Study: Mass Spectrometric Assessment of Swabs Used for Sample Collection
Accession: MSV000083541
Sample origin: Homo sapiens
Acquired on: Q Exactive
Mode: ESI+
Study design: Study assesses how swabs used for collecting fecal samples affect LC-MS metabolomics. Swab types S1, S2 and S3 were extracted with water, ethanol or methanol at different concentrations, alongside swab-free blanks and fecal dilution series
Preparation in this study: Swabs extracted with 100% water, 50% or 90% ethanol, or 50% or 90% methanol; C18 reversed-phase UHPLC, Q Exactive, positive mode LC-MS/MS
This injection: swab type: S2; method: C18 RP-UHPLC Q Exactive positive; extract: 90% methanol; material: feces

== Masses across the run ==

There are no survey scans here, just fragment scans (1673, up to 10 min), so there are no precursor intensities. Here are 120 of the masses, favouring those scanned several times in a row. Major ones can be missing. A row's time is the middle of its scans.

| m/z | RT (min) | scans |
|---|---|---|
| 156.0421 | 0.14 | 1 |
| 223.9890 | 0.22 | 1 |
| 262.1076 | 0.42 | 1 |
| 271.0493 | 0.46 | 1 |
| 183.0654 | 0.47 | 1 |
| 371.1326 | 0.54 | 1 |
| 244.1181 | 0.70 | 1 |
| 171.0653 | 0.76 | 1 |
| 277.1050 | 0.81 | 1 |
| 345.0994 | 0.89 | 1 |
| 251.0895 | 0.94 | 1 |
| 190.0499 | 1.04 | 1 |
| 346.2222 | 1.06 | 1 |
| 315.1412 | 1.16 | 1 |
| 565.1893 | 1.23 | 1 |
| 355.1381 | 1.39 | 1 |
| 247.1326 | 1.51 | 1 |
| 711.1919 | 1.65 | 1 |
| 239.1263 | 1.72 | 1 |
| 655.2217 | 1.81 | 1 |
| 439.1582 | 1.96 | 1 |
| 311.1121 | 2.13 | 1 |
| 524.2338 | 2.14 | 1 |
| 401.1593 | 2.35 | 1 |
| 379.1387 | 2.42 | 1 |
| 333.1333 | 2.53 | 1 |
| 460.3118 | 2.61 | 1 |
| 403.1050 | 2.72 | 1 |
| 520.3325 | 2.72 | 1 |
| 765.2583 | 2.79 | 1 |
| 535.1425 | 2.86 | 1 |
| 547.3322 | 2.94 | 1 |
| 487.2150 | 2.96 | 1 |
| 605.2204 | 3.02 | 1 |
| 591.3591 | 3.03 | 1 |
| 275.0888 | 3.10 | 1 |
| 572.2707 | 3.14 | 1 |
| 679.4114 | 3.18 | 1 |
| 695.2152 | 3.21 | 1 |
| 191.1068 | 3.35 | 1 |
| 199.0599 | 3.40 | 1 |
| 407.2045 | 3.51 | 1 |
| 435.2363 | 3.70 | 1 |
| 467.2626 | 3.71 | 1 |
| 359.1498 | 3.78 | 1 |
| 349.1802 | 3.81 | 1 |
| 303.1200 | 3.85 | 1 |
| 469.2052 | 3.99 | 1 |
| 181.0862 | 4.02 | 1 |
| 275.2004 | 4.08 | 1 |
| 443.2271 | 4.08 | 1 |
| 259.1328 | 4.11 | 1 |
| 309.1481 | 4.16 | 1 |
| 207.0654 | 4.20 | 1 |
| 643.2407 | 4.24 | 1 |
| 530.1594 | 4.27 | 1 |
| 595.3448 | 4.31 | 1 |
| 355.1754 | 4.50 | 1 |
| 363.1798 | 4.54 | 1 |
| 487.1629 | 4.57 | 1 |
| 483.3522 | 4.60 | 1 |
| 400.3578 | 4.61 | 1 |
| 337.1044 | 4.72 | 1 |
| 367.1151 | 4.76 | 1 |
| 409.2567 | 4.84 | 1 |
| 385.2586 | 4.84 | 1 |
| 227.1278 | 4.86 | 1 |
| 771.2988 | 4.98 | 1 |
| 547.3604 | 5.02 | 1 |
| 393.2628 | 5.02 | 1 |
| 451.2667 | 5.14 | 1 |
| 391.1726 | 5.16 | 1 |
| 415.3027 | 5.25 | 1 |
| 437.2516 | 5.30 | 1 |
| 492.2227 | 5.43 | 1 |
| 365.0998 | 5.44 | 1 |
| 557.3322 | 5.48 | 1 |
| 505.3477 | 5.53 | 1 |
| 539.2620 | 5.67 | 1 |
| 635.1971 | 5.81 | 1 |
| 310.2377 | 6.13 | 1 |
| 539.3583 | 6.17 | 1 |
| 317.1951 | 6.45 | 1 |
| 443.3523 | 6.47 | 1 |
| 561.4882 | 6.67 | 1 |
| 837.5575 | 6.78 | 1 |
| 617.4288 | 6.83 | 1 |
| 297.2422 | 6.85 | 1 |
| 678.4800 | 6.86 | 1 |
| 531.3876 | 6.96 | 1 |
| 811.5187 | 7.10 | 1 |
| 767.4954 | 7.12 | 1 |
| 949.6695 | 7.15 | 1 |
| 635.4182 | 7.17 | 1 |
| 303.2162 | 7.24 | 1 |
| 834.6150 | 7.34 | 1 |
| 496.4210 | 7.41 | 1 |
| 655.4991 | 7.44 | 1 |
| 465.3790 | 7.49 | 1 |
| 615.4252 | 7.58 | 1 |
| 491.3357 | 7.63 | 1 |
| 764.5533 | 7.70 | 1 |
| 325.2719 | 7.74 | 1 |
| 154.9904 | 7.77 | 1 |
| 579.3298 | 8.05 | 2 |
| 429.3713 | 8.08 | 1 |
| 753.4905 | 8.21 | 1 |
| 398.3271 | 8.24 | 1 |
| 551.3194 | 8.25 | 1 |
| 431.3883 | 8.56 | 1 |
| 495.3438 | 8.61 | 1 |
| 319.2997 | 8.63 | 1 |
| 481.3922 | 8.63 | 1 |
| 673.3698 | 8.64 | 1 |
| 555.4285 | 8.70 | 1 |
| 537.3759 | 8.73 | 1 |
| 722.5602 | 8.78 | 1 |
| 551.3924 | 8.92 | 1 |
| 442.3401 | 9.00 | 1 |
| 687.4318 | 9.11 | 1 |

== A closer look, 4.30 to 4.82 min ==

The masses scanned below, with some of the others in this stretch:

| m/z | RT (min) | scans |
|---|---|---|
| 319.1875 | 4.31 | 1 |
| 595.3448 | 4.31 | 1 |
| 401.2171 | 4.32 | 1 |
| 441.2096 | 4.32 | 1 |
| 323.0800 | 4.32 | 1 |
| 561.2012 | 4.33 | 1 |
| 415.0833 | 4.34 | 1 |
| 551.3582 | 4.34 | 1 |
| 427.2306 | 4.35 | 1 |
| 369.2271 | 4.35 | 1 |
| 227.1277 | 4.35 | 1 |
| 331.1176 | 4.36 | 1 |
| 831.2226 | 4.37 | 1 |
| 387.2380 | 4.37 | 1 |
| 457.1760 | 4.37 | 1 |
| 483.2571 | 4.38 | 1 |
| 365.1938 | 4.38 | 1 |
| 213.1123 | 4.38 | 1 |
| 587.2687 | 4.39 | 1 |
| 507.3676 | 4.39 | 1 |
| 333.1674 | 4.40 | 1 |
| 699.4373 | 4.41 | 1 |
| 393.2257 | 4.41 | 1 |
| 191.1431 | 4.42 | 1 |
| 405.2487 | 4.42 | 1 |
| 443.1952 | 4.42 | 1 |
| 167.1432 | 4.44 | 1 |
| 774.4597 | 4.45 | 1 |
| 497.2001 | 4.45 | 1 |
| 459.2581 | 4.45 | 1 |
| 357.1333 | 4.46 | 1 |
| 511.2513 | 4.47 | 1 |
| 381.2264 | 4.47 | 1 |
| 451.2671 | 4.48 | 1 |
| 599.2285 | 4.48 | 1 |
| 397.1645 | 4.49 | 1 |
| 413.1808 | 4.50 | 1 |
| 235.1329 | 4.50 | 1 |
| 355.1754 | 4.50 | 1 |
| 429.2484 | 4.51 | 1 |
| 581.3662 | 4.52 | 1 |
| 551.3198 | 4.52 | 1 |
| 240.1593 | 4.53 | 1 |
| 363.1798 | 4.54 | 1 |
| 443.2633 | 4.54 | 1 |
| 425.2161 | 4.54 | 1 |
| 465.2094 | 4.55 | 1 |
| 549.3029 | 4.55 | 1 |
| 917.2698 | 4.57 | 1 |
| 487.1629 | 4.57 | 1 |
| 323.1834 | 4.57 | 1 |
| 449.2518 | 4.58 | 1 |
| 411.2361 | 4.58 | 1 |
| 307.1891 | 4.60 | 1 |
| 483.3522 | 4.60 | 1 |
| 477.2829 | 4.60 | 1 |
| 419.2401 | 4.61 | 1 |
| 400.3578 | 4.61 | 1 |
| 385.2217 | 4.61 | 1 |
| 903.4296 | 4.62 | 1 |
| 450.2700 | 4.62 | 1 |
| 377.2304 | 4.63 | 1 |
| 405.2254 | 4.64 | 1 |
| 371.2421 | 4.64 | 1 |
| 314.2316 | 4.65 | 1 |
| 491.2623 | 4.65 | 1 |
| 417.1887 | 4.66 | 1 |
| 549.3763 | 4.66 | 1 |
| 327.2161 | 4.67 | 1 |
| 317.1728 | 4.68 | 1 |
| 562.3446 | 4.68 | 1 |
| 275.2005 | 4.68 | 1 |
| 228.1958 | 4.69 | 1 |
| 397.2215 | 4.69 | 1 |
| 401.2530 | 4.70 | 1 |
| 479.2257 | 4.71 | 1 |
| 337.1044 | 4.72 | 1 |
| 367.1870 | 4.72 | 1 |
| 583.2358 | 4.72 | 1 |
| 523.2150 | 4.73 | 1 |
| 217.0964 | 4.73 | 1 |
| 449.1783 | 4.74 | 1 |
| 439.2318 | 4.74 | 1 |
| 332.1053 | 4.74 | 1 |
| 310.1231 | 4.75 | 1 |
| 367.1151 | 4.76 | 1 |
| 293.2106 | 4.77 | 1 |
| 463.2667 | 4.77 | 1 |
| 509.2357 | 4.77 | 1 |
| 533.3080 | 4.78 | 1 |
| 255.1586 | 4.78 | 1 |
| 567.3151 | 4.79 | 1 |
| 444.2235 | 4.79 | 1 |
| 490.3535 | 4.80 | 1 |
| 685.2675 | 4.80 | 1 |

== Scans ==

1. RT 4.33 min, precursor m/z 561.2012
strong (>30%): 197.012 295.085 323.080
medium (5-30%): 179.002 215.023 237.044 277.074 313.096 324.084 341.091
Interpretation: Ranked ion formulas (unconfirmed): C26H33N4O8S+, score 0.14. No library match.

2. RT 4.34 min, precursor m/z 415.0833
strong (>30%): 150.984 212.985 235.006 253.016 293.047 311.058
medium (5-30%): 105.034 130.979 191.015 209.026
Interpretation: Probably not a sample metabolite as such: iron adduct ion, FeC17H26NO5Cl+. Estimated probability 0.63.

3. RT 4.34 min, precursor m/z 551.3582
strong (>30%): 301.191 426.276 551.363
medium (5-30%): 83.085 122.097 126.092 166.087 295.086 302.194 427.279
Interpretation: Tentative composition C32H47N4O4+. Estimated probability 0.50.
Peak assignments:
551.363 = precursor
426.276 = C25H36N3O3+
301.191 = C18H25N2O2+
295.086 = C20H11N2O+
166.087 = C9H12NO2+
126.092 = C7H12NO+
122.097 = C8H12N+
83.085 = C6H11+

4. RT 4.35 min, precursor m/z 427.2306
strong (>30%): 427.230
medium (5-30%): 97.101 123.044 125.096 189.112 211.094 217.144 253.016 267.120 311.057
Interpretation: Tentative composition C20H36NaO8+.
Peak assignments:
427.230 = precursor
267.120 = C12H20NaO5+
217.144 = C11H21O4+
211.094 = C9H16NaO4+
189.112 = C9H17O4+
125.096 = C8H13O+
123.044 = C7H7O2+
97.101 = C7H13+

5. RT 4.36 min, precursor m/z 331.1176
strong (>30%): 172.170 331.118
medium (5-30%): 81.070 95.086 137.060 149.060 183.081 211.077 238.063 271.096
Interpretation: Tentative composition C18H19O6+. A better scan would help confirm this. Estimated probability 0.70.
Peak assignments:
331.118 = precursor
271.096 = C16H15O4+ (C2H4O2 lost)
238.063 = C15H10O3+•
211.077 = C14H11O2+
183.081 = C13H11O+
149.060 = C9H9O2+
137.060 = C8H9O2+
95.086 = C7H11+
81.070 = C6H9+

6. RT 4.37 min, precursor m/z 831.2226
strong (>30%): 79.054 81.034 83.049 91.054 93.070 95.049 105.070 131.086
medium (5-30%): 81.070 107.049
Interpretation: Small ions: 131.086 C10H11+, 107.049 C7H7O+, 105.070 C8H9+, 95.049 C6H7O+, 93.070 C7H9+, 91.054 C7H7+, 83.049 C5H7O+, 81.070 C6H9+, 81.034 C5H5O+, 79.054 C6H7+. Commonly read as 91.054 (benzyl or tropylium), though other structures fit. Formula: undetermined. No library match.

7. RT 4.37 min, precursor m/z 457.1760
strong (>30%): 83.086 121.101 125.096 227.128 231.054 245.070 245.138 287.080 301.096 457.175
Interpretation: Small ions: 125.096 C8H13O+, 121.101 C9H13+, 83.086 C6H11+. Formula: undetermined. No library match.

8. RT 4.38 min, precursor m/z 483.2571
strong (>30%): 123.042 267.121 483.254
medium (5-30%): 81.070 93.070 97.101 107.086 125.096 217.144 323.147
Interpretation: Small ions: 125.096 C8H13O+, 107.086 C8H11+, 97.101 C7H13+, 93.070 C7H9+, 81.070 C6H9+. Formula: undetermined. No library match.

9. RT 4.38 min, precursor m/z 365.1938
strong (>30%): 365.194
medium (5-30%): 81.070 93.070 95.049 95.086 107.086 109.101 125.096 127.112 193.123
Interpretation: Tentative composition C18H30NaO6+. Estimated probability 0.85.
Peak assignments:
365.194 = precursor
193.123 = C12H17O2+
127.112 = C8H15O+
125.096 = C8H13O+
109.101 = C8H13+
107.086 = C8H11+
95.086 = C7H11+
95.049 = C6H7O+
93.070 = C7H9+
81.070 = C6H9+

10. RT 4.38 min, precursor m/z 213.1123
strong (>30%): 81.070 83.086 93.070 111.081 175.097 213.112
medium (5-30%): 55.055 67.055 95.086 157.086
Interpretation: Likely formula C11H16O4 ([M+H]+, ion C11H17O4+). Estimated probability 0.74.
Peak assignments:
213.112 = precursor
175.097 = C8H15O4+ (C3H2 lost)
157.086 = C8H13O3+ (C3H4O lost)
111.081 = C7H11O+
95.086 = C7H11+
93.070 = C7H9+
83.086 = C6H11+
81.070 = C6H9+
67.055 = C5H7+
55.055 = C4H7+
Candidates, with the chance of each:
8-oxo-8-prop-2-ynoxyoctanoic acid, C#CCOC(=O)CCCCCCC(=O)O as [M+H]+ 0.25
8-(oxiran-2-ylmethoxy)-8-oxooctanoic acid, O=C(O)CCCCCCC(=O)OCC1CO1 as [M+H-H2O]+ 0.07
other 0.68

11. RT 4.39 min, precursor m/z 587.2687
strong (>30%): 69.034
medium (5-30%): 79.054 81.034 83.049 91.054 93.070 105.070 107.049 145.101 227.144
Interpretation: Likely formula C28H42O13 ([M+H]+, ion C28H43O13+). Estimated probability 0.86.
Peak assignments:
227.144 = C16H19O+
145.101 = C11H13+
107.049 = C7H7O+
105.070 = C8H9+
93.070 = C7H9+
91.054 = C7H7+
83.049 = C5H7O+
81.034 = C5H5O+
79.054 = C6H7+
69.034 = C4H5O+

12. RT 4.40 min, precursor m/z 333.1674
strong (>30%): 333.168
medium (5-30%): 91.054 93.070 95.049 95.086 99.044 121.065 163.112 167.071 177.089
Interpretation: Tentative composition C17H26NaO5+. Estimated probability 0.61.
Peak assignments:
333.168 = precursor
177.089 = C9H14NaO2+
167.071 = C9H11O3+
163.112 = C11H15O+
121.065 = C8H9O+
99.044 = C5H7O2+
95.086 = C7H11+
95.049 = C6H7O+
93.070 = C7H9+
91.054 = C7H7+

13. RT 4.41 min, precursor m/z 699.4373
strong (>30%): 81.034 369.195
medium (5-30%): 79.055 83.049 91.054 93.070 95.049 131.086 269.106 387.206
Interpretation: Small ions: 131.086 C10H11+, 95.049 C6H7O+, 93.070 C7H9+, 91.054 C7H7+, 83.049 C5H7O+, 81.034 C5H5O+, 79.055 C6H7+. Formula: undetermined. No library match.

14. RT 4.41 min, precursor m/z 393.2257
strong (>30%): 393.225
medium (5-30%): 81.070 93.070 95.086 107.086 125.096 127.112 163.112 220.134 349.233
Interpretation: Tentative composition C20H34NaO6+. This ion alone may not settle the call. Estimated probability 0.89.
Peak assignments:
393.225 = precursor
163.112 = C11H15O+
127.112 = C8H15O+
125.096 = C8H13O+
107.086 = C8H11+
95.086 = C7H11+
93.070 = C7H9+
81.070 = C6H9+

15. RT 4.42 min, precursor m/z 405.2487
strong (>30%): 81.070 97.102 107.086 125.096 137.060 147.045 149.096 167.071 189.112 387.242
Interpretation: Tentative composition C20H37O8+.
Peak assignments:
189.112 = C9H17O4+
167.071 = C9H11O3+
149.096 = C10H13O+
147.045 = C9H7O2+
137.060 = C8H9O2+
125.096 = C8H13O+
107.086 = C8H11+
97.102 = C7H13+
81.070 = C6H9+

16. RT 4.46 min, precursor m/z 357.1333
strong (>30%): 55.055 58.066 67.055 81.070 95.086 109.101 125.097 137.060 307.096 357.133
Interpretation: Tentative composition C20H21O6+. A better scan would help confirm this. Estimated probability 0.84.
Peak assignments:
357.133 = precursor
307.096 = C19H15O4+
137.060 = C8H9O2+
125.097 = C8H13O+
109.101 = C8H13+
95.086 = C7H11+
81.070 = C6H9+
67.055 = C5H7+
55.055 = C4H7+

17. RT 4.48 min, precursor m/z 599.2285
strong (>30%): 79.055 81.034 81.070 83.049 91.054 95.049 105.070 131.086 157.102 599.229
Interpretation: Small ions: 157.102 C12H13+, 131.086 C10H11+, 105.070 C8H9+, 95.049 C6H7O+, 91.054 C7H7+, 83.049 C5H7O+, 81.070 C6H9+, 81.034 C5H5O+, 79.055 C6H7+. Commonly read as 91.054 (benzyl or tropylium), though other structures fit. Ranked ion formulas (unconfirmed): C35H35O9+, score 0.48; C23H39N2O16+, score 0.47. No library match.

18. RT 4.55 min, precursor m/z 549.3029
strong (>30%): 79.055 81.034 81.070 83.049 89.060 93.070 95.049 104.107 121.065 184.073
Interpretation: Small ions: 121.065 C8H9O+, 104.107 C5H14NO+, 95.049 C6H7O+, 93.070 C7H9+, 89.060 C4H9O2+, 83.049 C5H7O+, 81.070 C6H9+, 81.034 C5H5O+, 79.055 C6H7+. Commonly read as 104.107 (choline), 89.060 (polyethylene glycol unit), though other structures fit. Ranked ion formulas (unconfirmed): C26H49N2O6S2+, score 0.20. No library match.

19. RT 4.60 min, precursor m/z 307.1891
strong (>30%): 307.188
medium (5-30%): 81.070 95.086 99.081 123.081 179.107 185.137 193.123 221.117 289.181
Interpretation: Small ions: 123.081 C8H11O+, 99.081 C6H11O+, 95.086 C7H11+, 81.070 C6H9+. Formula: undetermined. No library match.

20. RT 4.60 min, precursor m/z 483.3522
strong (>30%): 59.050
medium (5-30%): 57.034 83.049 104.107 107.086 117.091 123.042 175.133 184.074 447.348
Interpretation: [M+H]+ of C24H50O9, probably PPG (8), CC(O)COC(C)COC(C)COC(C)COC(C)COC(C)COC(C)COC(C)CO. Estimated probability 0.81. Likely class: Organooxygen compounds.
Peak assignments:
175.133 = C9H19O3+
117.091 = C6H13O2+
107.086 = C8H11+
83.049 = C5H7O+
59.050 = C3H7O+
57.034 = C3H5O+
Candidates for C24H50O9 [M+H]+, with the chance of each:
PPG (8), CC(O)COC(C)COC(C)COC(C)COC(C)COC(C)COC(C)COC(C)CO 0.81
other 0.19

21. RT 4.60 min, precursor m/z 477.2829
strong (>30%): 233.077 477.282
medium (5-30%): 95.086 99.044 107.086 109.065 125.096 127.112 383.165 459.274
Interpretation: Neutral losses: H2O to 459.274. Small ions: 127.112 C8H15O+, 125.096 C8H13O+, 109.065 C7H9O+, 107.086 C8H11+, 99.044 C5H7O2+, 95.086 C7H11+. Formula: undetermined. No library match.

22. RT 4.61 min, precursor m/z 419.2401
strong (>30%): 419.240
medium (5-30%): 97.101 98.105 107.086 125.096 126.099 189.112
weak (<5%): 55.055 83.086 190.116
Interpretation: Tentative composition C22H36NaO6+. Estimated probability 0.63.
Peak assignments:
419.240 = precursor
189.112 = C9H17O4+
125.096 = C8H13O+
107.086 = C8H11+
97.101 = C7H13+
83.086 = C6H11+
55.055 = C4H7+

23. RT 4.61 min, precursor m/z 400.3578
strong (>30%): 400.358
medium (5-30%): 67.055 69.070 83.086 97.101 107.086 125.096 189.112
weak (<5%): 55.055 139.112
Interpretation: Small ions: 139.112 C9H15O+, 125.096 C8H13O+, 107.086 C8H11+, 97.101 C7H13+, 83.086 C6H11+, 69.070 C5H9+, 67.055 C5H7+, 55.055 C4H7+. Formula: undetermined. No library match.

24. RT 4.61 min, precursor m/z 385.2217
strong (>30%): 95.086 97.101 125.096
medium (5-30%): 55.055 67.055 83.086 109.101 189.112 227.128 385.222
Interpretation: Tentative composition C20H33O7+. A better scan would help confirm this. Estimated probability 0.70.
Peak assignments:
385.222 = precursor
227.128 = C12H19O4+
189.112 = C9H17O4+
125.096 = C8H13O+
109.101 = C8H13+
97.101 = C7H13+
95.086 = C7H11+
83.086 = C6H11+
67.055 = C5H7+
55.055 = C4H7+

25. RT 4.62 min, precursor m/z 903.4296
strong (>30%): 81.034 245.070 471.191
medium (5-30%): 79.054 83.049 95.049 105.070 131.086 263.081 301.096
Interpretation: Small ions: 131.086 C10H11+, 105.070 C8H9+, 95.049 C6H7O+, 83.049 C5H7O+, 81.034 C5H5O+, 79.054 C6H7+. Formula: undetermined. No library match.

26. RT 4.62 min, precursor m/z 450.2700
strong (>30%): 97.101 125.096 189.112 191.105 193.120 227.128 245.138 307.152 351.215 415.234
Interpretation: Tentative composition C21H40NO9+.
Peak assignments:
415.234 = C21H35O8+ (H2O + NH3 lost)
245.138 = C12H21O5+
227.128 = C12H19O4+
189.112 = C9H17O4+
125.096 = C8H13O+
97.101 = C7H13+

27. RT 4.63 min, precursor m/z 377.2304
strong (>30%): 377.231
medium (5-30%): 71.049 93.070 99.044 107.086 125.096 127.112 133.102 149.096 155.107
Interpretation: Tentative composition C22H33O5+. Estimated probability 0.84.
Peak assignments:
377.231 = precursor
155.107 = C9H15O2+
149.096 = C10H13O+
133.102 = C10H13+
127.112 = C8H15O+
125.096 = C8H13O+
107.086 = C8H11+
99.044 = C5H7O2+
93.070 = C7H9+
71.049 = C4H7O+

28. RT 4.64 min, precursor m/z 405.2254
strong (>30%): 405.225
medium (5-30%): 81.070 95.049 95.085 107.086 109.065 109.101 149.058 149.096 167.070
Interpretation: Tentative composition C21H34NaO6+. A better scan would help confirm this. Estimated probability 0.80.
Peak assignments:
405.225 = precursor
167.070 = C9H11O3+
149.096 = C10H13O+
149.058 = C7H10NaO2+
109.101 = C8H13+
109.065 = C7H9O+
107.086 = C8H11+
95.085 = C7H11+
95.049 = C6H7O+
81.070 = C6H9+

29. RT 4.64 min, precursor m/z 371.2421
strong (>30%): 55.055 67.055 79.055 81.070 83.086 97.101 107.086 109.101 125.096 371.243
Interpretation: Likely formula C20H34O6 ([M+H]+, ion C20H35O6+). A better scan would help confirm this. Estimated probability 0.72.
Peak assignments:
371.243 = precursor
125.096 = C8H13O+
109.101 = C8H13+
107.086 = C8H11+
97.101 = C7H13+
83.086 = C6H11+
81.070 = C6H9+
79.055 = C6H7+
67.055 = C5H7+
55.055 = C4H7+

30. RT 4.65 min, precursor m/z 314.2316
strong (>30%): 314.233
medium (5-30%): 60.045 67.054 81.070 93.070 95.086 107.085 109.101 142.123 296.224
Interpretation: Tentative composition C17H32NO4+. Estimated probability 0.79.
Peak assignments:
314.233 = precursor
296.224 = C17H30NO3+ (H2O lost)
142.123 = C8H16NO+
109.101 = C8H13+
107.085 = C8H11+
95.086 = C7H11+
93.070 = C7H9+
81.070 = C6H9+
67.054 = C5H7+
60.045 = C2H6NO+

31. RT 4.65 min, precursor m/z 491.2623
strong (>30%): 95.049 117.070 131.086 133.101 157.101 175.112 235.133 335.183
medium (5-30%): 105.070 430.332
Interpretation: Small ions: 157.101 C12H13+, 133.101 C10H13+, 131.086 C10H11+, 117.070 C9H9+, 105.070 C8H9+, 95.049 C6H7O+. Ranked ion formulas (unconfirmed): C25H40NaO8+, score 0.13. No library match.

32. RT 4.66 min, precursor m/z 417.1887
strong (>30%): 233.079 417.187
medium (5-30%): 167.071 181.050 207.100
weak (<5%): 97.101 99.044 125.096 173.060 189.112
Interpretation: Tentative composition C21H30NaO7+. Estimated probability 0.82.
Peak assignments:
417.187 = precursor
233.079 = C11H14NaO4+
207.100 = C10H16NaO3+
189.112 = C9H17O4+
181.050 = C9H9O4+
173.060 = C11H9O2+
167.071 = C9H11O3+
125.096 = C8H13O+
99.044 = C5H7O2+
97.101 = C7H13+

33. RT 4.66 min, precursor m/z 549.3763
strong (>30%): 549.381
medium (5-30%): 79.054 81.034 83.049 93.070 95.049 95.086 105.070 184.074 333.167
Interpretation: Small ions: 105.070 C8H9+, 95.086 C7H11+, 95.049 C6H7O+, 93.070 C7H9+, 83.049 C5H7O+, 81.034 C5H5O+, 79.054 C6H7+. Formula: undetermined. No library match.

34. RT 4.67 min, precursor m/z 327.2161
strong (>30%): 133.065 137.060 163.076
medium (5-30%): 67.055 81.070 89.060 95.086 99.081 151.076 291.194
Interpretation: Tentative composition C18H31O5+. Estimated probability 0.59.
Peak assignments:
163.076 = C10H11O2+
151.076 = C9H11O2+
137.060 = C8H9O2+
133.065 = C9H9O+
99.081 = C6H11O+
95.086 = C7H11+
81.070 = C6H9+
67.055 = C5H7+

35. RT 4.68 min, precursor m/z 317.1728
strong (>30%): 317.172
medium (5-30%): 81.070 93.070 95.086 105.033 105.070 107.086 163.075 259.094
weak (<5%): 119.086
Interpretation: Tentative composition C17H26NaO4+. A better scan would help confirm this. Estimated probability 0.83.
Peak assignments:
317.172 = precursor
259.094 = C13H16NaO4+ (C4H10 lost)
163.075 = C10H11O2+
119.086 = C9H11+
107.086 = C8H11+
105.070 = C8H9+
105.033 = C7H5O+
95.086 = C7H11+
93.070 = C7H9+
81.070 = C6H9+

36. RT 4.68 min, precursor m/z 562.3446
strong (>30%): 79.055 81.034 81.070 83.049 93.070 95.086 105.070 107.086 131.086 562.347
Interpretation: Small ions: 131.086 C10H11+, 107.086 C8H11+, 105.070 C8H9+, 95.086 C7H11+, 93.070 C7H9+, 83.049 C5H7O+, 81.070 C6H9+, 81.034 C5H5O+, 79.055 C6H7+. Ranked ion formulas (unconfirmed): C24H52NO13+, score 0.14. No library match.

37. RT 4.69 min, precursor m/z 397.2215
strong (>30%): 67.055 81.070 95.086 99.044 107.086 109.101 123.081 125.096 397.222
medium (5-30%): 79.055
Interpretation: Tentative composition C21H33O7+. This ion alone may not settle the call. Estimated probability 0.66.
Peak assignments:
397.222 = precursor
125.096 = C8H13O+
123.081 = C8H11O+
109.101 = C8H13+
107.086 = C8H11+
99.044 = C5H7O2+
95.086 = C7H11+
81.070 = C6H9+
79.055 = C6H7+
67.055 = C5H7+

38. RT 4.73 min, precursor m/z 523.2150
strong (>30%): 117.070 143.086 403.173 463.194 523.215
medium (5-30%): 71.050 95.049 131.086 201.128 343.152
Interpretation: Likely formula C24H36O11 ([M+Na]+, ion C24H36NaO11+). Estimated probability 0.97.
Peak assignments:
523.215 = precursor
463.194 = C22H32NaO9+ (C2H4O2 lost)
403.173 = C20H28NaO7+
343.152 = C18H24NaO5+
201.128 = C14H17O+
143.086 = C11H11+
131.086 = C10H11+
117.070 = C9H9+
95.049 = C6H7O+
71.050 = C4H7O+

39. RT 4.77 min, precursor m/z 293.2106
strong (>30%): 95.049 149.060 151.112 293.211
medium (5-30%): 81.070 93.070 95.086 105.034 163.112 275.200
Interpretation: The ion is C18H29O3+. Estimated probability 1.00.
Peak assignments:
293.211 = precursor
275.200 = C18H27O2+ (H2O lost)
163.112 = C11H15O+
151.112 = C10H15O+
149.060 = C9H9O2+
105.034 = C7H5O+
95.086 = C7H11+
95.049 = C6H7O+
93.070 = C7H9+
81.070 = C6H9+

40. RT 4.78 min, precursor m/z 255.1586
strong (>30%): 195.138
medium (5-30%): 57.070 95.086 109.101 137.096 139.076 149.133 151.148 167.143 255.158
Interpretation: The ion is C14H23O4+. Estimated probability 0.99.
Peak assignments:
255.158 = precursor
195.138 = C12H19O2+ (C2H4O2 lost)
167.143 = C11H19O+ (C3H4O3 lost)
151.148 = C11H19+
149.133 = C11H17+
139.076 = C8H11O2+
137.096 = C9H13O+
109.101 = C8H13+
95.086 = C7H11+
57.070 = C4H9+

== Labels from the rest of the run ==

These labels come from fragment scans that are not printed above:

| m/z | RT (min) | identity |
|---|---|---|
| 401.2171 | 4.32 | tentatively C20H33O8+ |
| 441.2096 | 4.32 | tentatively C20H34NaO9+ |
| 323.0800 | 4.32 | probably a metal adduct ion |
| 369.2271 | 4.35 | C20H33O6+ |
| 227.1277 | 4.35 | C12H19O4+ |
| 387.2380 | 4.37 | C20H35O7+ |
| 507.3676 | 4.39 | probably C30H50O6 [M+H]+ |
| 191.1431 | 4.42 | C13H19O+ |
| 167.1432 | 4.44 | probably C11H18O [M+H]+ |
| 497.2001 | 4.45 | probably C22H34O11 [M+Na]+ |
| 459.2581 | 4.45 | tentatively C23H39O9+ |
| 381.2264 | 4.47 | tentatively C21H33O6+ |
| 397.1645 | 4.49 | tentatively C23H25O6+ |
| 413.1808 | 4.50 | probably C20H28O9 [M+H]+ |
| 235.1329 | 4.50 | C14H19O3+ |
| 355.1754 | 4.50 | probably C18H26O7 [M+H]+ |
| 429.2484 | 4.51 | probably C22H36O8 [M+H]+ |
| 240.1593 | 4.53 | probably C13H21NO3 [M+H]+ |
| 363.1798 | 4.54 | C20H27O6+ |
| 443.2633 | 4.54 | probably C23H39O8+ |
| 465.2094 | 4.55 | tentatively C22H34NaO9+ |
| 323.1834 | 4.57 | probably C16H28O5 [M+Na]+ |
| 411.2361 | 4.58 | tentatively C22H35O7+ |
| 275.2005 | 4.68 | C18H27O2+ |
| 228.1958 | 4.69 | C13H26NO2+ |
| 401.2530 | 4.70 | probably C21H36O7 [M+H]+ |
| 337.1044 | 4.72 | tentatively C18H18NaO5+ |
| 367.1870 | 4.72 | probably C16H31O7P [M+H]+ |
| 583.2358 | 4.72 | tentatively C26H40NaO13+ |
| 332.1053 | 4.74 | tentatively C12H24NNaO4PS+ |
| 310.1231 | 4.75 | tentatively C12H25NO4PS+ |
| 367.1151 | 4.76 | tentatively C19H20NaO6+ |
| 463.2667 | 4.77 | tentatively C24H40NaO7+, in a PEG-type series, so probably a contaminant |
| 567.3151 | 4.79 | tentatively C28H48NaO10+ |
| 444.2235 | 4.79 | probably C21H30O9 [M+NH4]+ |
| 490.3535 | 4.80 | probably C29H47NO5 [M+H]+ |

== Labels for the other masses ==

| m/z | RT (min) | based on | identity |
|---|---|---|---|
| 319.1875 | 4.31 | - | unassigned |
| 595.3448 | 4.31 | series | likely an ethoxylated polymer, in a series with steps of C2H4O |
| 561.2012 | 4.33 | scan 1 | unassigned |
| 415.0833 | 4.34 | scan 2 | probably an iron adduct ion |
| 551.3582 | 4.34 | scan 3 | tentatively C32H47N4O4+ |
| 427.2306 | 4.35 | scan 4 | tentatively C20H36NaO8+ |
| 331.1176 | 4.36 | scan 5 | tentatively C18H19O6+ |
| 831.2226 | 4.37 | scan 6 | unassigned |
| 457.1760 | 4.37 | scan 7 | unassigned |
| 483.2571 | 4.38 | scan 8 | unassigned |
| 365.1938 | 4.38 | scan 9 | tentatively C18H30NaO6+ |
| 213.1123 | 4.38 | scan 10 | probably C11H16O4 [M+H]+ |
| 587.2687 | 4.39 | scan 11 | probably C28H42O13 [M+H]+ |
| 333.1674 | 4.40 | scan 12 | tentatively C17H26NaO5+ |
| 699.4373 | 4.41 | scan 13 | unassigned |
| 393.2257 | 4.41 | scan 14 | tentatively C20H34NaO6+ |
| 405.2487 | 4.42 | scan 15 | tentatively C20H37O8+ |
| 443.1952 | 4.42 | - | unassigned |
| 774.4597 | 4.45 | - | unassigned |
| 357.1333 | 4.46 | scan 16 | tentatively C20H21O6+ |
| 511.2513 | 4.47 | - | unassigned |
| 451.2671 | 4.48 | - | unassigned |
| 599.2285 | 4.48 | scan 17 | unassigned |
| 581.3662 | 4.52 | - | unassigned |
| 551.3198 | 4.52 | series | likely an ethoxylated polymer, in a series with steps of C2H4O |
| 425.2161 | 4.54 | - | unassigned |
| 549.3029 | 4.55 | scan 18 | unassigned |
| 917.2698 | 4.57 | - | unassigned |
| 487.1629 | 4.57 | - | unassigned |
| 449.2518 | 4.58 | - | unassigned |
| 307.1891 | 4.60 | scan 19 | unassigned |
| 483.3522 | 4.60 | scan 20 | likely PPG (8), C24H50O9 [M+H]+, usually a lab contaminant |
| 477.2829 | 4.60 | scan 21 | unassigned |
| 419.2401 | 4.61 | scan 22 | tentatively C22H36NaO6+, in a PEG-type series, so probably a contaminant |
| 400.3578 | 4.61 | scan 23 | unassigned |
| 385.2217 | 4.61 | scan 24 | tentatively C20H33O7+ |
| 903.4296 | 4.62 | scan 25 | unassigned |
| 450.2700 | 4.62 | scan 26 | tentatively C21H40NO9+ |
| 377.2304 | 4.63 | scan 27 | tentatively C22H33O5+ |
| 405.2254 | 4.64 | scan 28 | tentatively C21H34NaO6+ |
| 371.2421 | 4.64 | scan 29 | probably C20H34O6 [M+H]+ |
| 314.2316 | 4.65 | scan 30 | tentatively C17H32NO4+ |
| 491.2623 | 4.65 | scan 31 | unassigned |
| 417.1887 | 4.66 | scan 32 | tentatively C21H30NaO7+ |
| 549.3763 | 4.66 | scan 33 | unassigned |
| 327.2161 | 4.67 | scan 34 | tentatively C18H31O5+ |
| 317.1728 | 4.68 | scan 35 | tentatively C17H26NaO4+ |
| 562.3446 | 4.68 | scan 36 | unassigned |
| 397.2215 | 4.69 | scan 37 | tentatively C21H33O7+ |
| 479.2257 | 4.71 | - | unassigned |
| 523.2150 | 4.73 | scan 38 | probably C24H36O11 [M+Na]+ |
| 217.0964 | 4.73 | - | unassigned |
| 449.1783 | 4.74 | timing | probably [M+Na]+ of the molecule that gives 444.2235 (C21H30O9) |
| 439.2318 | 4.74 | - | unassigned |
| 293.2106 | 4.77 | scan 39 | C18H29O3+ |
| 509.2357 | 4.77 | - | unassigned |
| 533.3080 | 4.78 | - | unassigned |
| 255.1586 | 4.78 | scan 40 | C14H23O4+ |
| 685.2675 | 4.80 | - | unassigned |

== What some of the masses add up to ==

- At 4.79 min, 2 masses probably come from one molecule, C21H30O9: 444.2235 [M+NH4]+ and 449.1783 [M+Na]+.